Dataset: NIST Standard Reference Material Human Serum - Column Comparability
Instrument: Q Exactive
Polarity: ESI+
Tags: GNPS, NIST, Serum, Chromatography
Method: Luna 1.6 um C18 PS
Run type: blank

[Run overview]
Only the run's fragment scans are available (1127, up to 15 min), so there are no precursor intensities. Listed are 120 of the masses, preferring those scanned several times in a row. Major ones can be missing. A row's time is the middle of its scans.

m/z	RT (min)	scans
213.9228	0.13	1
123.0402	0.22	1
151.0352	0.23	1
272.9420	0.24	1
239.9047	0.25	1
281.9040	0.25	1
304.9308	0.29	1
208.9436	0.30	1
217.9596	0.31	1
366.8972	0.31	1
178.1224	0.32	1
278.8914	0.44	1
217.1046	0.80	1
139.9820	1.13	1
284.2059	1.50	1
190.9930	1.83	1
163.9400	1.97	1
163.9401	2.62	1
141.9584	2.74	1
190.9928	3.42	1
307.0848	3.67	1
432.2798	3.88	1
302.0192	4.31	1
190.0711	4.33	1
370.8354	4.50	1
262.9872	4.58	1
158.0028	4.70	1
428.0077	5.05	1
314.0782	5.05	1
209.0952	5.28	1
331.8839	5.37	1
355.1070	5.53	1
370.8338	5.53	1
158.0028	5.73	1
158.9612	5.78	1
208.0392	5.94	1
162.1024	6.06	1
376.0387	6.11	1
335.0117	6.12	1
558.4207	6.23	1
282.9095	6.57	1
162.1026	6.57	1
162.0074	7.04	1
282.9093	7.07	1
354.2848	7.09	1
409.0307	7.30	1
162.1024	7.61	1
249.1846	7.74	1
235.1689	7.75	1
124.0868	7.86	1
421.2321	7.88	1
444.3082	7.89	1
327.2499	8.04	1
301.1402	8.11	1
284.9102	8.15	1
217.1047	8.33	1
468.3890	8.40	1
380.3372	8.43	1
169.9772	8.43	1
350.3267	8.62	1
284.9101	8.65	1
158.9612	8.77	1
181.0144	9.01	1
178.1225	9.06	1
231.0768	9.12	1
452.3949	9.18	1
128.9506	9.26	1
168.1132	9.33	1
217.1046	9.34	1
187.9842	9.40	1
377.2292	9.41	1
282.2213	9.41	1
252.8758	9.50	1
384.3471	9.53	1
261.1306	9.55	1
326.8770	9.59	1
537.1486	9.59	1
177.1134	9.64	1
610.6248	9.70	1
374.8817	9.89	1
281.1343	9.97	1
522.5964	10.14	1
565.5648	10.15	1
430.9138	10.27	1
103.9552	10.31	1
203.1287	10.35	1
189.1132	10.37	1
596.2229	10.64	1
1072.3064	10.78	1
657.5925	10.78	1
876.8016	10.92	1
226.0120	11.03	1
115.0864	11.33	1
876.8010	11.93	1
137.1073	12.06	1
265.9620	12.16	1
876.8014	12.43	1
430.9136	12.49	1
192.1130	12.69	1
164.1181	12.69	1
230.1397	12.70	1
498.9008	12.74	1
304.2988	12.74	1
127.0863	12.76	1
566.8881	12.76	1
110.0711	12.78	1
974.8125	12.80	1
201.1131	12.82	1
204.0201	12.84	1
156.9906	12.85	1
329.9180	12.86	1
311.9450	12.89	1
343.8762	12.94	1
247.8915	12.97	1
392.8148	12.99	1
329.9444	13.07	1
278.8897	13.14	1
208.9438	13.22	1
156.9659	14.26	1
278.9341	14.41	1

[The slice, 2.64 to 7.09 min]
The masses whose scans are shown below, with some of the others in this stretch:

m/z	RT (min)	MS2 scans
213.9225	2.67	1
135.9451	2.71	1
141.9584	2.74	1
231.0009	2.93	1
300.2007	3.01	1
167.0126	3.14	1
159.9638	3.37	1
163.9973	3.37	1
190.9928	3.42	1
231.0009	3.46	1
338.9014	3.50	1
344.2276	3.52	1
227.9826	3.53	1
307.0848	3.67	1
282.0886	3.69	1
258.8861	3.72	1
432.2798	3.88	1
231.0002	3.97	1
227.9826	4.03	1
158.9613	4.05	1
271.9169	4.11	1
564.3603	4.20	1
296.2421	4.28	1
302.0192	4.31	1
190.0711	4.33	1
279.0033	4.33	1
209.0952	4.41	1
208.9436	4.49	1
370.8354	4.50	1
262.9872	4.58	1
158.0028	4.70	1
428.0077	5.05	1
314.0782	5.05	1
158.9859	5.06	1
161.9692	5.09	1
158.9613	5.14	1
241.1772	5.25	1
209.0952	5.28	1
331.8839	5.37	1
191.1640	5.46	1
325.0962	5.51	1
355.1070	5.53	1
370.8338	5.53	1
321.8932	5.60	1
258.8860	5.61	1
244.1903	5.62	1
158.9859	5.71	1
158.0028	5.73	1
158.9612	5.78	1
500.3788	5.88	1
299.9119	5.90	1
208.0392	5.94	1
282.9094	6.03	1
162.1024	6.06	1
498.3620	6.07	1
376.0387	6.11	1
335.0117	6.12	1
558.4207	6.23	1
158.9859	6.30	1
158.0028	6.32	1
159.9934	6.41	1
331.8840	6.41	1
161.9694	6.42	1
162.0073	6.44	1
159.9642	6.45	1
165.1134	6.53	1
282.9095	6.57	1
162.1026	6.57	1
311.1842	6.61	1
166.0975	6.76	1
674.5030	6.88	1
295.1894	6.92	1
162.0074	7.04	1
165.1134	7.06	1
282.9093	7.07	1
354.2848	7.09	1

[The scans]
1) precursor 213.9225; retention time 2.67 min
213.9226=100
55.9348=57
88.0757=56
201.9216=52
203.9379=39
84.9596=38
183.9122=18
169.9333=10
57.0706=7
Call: Likely inorganic or metal-containing ion. (p = 0.80)

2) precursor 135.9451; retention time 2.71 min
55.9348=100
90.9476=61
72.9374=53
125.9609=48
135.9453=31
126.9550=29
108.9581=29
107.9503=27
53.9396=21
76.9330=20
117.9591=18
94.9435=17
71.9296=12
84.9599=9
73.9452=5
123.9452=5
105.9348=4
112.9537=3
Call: Likely inorganic or metal-containing ion. (p = 0.80)

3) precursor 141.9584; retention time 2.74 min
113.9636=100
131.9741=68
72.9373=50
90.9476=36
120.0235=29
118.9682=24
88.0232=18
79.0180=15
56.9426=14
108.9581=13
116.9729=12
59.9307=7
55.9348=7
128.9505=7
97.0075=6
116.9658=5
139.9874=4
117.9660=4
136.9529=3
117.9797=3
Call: Likely inorganic or metal-containing ion. (p = 0.80)

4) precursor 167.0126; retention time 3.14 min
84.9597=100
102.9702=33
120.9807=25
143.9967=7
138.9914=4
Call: Likely inorganic or metal-containing ion. (p = 0.80)

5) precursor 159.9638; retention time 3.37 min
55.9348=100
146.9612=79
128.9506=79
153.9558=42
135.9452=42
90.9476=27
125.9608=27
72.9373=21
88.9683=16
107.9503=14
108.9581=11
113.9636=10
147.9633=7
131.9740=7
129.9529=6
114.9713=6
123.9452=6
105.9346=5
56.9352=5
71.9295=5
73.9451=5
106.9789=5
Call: Likely inorganic or metal-containing ion. (p = 0.80)

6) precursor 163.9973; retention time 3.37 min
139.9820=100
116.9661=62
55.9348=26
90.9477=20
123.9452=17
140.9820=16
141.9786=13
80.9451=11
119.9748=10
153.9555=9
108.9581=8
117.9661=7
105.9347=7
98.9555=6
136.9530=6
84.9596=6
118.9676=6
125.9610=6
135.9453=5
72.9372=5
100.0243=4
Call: Likely inorganic or metal-containing ion. (p = 0.80)

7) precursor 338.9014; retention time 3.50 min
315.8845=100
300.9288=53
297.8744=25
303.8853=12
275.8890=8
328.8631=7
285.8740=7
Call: Likely inorganic or metal-containing ion. (p = 0.80)

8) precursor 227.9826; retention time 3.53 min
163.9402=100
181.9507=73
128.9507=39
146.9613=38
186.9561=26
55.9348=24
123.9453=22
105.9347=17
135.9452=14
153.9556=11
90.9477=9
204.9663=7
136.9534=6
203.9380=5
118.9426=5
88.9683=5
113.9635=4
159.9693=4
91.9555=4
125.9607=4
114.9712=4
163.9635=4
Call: Likely inorganic or metal-containing ion. (p = 0.80)

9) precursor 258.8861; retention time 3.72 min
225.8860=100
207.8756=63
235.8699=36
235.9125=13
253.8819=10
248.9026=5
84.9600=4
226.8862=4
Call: Likely inorganic or metal-containing ion. (p = 0.80)

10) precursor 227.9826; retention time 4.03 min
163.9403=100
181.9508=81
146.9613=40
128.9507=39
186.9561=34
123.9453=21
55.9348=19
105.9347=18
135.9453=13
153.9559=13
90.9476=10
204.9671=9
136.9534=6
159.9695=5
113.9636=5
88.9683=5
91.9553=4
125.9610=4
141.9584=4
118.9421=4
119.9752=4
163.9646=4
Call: Likely inorganic or metal-containing ion. (p = 0.80)

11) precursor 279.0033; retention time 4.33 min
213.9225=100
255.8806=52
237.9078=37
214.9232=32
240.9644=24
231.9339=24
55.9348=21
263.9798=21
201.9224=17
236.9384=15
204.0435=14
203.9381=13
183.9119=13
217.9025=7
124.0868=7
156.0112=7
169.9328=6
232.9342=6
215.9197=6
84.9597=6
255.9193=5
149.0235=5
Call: Likely inorganic or metal-containing ion. (p = 0.80)

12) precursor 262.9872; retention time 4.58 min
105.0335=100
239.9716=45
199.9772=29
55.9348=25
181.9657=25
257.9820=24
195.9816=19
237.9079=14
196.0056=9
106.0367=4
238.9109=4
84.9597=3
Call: Likely inorganic or metal-containing ion. (p = 0.80)

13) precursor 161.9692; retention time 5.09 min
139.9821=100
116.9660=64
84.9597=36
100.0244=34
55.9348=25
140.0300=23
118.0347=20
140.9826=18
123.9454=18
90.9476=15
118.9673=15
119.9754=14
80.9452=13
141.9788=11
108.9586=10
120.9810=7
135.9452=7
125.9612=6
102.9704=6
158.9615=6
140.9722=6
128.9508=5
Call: Likely inorganic or metal-containing ion. (p = 0.80)

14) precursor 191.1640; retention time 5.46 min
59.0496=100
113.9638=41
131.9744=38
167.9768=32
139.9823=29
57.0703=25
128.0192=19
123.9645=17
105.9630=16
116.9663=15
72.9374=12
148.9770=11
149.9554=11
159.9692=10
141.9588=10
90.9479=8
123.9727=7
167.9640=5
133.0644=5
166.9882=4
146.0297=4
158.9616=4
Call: C10H23O3+; most likely C10H22O3 as [M+H]+. No structure assigned. Much of the strong signal is not assigned to this ion.

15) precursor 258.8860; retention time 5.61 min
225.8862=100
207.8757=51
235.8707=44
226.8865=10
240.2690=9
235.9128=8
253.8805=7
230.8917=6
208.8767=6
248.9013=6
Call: Reads as iron adduct ion (Fe2C4H5NO5+). (p = 0.76)

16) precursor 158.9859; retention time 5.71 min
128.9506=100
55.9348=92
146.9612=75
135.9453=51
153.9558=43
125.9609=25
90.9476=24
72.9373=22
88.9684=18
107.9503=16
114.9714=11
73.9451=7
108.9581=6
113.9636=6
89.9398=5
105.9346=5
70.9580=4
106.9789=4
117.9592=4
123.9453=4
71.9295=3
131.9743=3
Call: Likely inorganic or metal-containing ion. (p = 0.80)

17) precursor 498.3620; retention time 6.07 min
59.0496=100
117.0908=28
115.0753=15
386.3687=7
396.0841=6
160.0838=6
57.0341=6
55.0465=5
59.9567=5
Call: C24H52NO9+; most likely C24H48O9 as [M+NH4]+. No structure assigned. (p = 0.86). Class: Organooxygen compounds.
Assigned peaks:
57.0341 C3H5O+
59.0496 C3H7O+
115.0753 C6H11O2+
117.0908 C6H13O2+

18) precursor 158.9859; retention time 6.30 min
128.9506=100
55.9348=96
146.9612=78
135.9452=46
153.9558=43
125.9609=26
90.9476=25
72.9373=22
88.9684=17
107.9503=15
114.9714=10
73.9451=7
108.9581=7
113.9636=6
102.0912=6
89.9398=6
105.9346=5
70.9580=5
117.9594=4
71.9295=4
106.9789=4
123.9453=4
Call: Likely inorganic or metal-containing ion. (p = 0.80)

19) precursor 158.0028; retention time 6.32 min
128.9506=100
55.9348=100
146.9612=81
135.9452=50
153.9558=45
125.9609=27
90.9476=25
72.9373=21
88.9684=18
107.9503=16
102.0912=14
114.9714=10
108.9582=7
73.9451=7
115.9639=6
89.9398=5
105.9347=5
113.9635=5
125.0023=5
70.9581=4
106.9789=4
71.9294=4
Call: Likely inorganic or metal-containing ion. (p = 0.80)

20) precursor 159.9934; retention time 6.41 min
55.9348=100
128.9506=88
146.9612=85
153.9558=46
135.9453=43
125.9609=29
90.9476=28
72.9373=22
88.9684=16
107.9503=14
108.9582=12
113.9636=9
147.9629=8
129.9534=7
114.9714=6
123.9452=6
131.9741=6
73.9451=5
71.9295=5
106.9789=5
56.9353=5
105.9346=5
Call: Likely inorganic or metal-containing ion. (p = 0.80)

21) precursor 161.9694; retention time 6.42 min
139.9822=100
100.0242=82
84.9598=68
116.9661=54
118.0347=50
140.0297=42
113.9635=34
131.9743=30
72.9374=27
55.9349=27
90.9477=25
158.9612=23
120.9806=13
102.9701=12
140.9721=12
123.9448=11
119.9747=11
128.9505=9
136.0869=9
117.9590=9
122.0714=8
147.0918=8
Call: Likely inorganic or metal-containing ion. (p = 0.80)

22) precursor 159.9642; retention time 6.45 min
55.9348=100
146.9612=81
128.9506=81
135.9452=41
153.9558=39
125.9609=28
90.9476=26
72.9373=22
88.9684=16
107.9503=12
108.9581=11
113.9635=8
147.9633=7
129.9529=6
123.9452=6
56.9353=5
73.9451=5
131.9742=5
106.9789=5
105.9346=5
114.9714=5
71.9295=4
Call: Likely inorganic or metal-containing ion. (p = 0.80)

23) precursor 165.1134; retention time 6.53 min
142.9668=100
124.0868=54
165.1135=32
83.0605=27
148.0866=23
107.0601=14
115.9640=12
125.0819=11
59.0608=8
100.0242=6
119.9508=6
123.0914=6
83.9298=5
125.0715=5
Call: Ion formula C8H13N4+; adduct and structure open. (p = 0.91).
Assigned peaks:
59.0608 C2H7N2+
83.0605 C4H7N2+
107.0601 C6H7N2+
123.0914 C7H11N2+
124.0868 C6H10N3+
125.0819 C5H9N4+
148.0866 C8H10N3+
165.1135 precursor

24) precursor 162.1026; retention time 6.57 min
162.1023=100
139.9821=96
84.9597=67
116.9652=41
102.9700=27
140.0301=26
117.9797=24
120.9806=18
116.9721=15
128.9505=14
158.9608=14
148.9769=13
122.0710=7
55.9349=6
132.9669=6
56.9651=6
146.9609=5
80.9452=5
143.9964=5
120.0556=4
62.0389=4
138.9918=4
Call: Likely inorganic or metal-containing ion. (p = 0.80)

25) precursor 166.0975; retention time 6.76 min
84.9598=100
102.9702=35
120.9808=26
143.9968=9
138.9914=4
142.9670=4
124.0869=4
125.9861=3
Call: Best ion formula, uncertain: C8H12N3O+. This spectrum alone may not be enough to confirm it. Much of the strong signal is not assigned to this ion.

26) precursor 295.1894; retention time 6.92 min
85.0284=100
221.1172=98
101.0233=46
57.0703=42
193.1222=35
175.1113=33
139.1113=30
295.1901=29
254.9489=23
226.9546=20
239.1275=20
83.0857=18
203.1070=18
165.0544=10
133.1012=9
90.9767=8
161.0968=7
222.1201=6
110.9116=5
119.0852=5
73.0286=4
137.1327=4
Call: C17H27O4+; most likely C17H26O4 as [M+H]+. No structure assigned. (p = 0.86).
Assigned peaks:
57.0703 C4H9+
73.0286 C3H5O2+
83.0857 C6H11+
85.0284 C4H5O2+
101.0233 C4H5O3+
119.0852 C9H11+
133.1012 C10H13+
139.1113 C9H15O+
161.0968 C11H13O+
165.0544 C9H9O3+
175.1113 C12H15O+
193.1222 C12H17O2+
221.1172 C13H17O3+
239.1275 C13H19O4+
295.1901 precursor

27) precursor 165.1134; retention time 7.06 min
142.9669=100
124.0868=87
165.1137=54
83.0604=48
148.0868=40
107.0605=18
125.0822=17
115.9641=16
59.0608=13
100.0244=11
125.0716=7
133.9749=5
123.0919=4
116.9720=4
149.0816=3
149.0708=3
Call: Ion formula C8H13N4+; adduct and structure open. (p = 0.91).
Assigned peaks:
59.0608 C2H7N2+
83.0604 C4H7N2+
107.0605 C6H7N2+
124.0868 C6H10N3+
125.0822 C5H9N4+
148.0868 C8H10N3+
165.1137 precursor

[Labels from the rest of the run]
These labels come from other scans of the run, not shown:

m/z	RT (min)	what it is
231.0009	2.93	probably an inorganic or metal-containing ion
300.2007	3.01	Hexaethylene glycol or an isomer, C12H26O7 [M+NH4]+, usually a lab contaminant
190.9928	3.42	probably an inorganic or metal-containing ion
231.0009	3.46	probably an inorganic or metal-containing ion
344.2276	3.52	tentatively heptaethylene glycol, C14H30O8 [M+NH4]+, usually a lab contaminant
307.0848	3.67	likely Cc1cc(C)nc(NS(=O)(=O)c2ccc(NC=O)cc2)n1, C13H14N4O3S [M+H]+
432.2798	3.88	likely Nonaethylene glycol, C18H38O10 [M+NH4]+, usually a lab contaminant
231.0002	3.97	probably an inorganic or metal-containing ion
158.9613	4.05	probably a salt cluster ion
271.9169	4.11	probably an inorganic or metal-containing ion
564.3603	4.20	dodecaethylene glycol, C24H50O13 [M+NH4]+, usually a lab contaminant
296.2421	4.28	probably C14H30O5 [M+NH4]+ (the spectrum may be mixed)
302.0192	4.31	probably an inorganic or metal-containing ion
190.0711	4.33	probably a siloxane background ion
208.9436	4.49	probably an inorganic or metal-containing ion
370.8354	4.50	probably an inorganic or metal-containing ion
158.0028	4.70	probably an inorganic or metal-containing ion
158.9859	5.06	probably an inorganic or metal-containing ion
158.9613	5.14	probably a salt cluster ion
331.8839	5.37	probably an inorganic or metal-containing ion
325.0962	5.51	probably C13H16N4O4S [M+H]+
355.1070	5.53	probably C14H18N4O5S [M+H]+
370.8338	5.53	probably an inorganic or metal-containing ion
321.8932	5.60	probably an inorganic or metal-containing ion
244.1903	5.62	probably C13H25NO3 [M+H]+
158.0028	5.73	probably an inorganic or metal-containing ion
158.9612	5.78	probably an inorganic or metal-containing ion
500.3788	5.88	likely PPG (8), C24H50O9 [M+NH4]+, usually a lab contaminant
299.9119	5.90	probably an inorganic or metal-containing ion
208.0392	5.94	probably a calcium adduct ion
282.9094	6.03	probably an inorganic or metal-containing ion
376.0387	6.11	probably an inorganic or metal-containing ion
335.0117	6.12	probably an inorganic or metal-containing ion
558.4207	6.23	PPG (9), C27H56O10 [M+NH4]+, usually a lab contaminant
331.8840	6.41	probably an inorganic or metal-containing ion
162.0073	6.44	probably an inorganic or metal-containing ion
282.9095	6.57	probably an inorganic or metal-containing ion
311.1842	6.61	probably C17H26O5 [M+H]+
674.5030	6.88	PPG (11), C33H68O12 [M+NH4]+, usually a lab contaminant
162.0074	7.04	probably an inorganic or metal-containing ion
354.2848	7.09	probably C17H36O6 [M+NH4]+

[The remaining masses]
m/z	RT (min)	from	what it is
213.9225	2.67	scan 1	probably an inorganic or metal-containing ion
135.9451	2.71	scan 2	probably an inorganic or metal-containing ion
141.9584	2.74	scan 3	probably an inorganic or metal-containing ion
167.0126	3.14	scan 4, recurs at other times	probably an inorganic or metal-containing ion (perhaps background, or a peak's tail)
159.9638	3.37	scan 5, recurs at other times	probably an inorganic or metal-containing ion (perhaps background, or a peak's tail)
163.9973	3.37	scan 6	probably an inorganic or metal-containing ion
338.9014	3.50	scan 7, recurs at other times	probably an inorganic or metal-containing ion (perhaps background, or a peak's tail)
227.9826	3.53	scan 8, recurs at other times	probably an inorganic or metal-containing ion (perhaps background, or a peak's tail)
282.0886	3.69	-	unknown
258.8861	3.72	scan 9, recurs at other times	probably an inorganic or metal-containing ion (perhaps background, or a peak's tail)
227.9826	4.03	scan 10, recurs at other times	probably an inorganic or metal-containing ion (perhaps background, or a peak's tail)
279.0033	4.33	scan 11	probably an inorganic or metal-containing ion
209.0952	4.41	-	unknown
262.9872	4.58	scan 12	probably an inorganic or metal-containing ion
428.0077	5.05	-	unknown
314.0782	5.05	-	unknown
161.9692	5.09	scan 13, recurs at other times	probably an inorganic or metal-containing ion (perhaps background, or a peak's tail)
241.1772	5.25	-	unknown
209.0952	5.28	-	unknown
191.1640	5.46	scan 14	probably C10H22O3 [M+H]+ (the spectrum may be mixed)
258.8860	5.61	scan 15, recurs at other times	probably an iron adduct ion (perhaps background, or a peak's tail)
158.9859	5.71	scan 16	probably an inorganic or metal-containing ion
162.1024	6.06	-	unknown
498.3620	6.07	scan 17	probably C24H48O9 [M+NH4]+
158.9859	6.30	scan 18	probably an inorganic or metal-containing ion
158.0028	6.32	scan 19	probably an inorganic or metal-containing ion
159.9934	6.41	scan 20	probably an inorganic or metal-containing ion
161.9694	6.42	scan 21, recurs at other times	probably an inorganic or metal-containing ion (perhaps background, or a peak's tail)
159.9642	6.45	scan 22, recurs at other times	probably an inorganic or metal-containing ion (perhaps background, or a peak's tail)
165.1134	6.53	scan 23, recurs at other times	C8H13N4+ (perhaps background, or a peak's tail)
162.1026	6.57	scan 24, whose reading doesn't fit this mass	unknown
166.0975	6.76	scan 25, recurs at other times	tentatively C8H12N3O+ (the spectrum may be mixed) (perhaps background, or a peak's tail)
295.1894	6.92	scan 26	probably C17H26O4 [M+H]+
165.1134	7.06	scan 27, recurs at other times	C8H13N4+ (perhaps background, or a peak's tail)
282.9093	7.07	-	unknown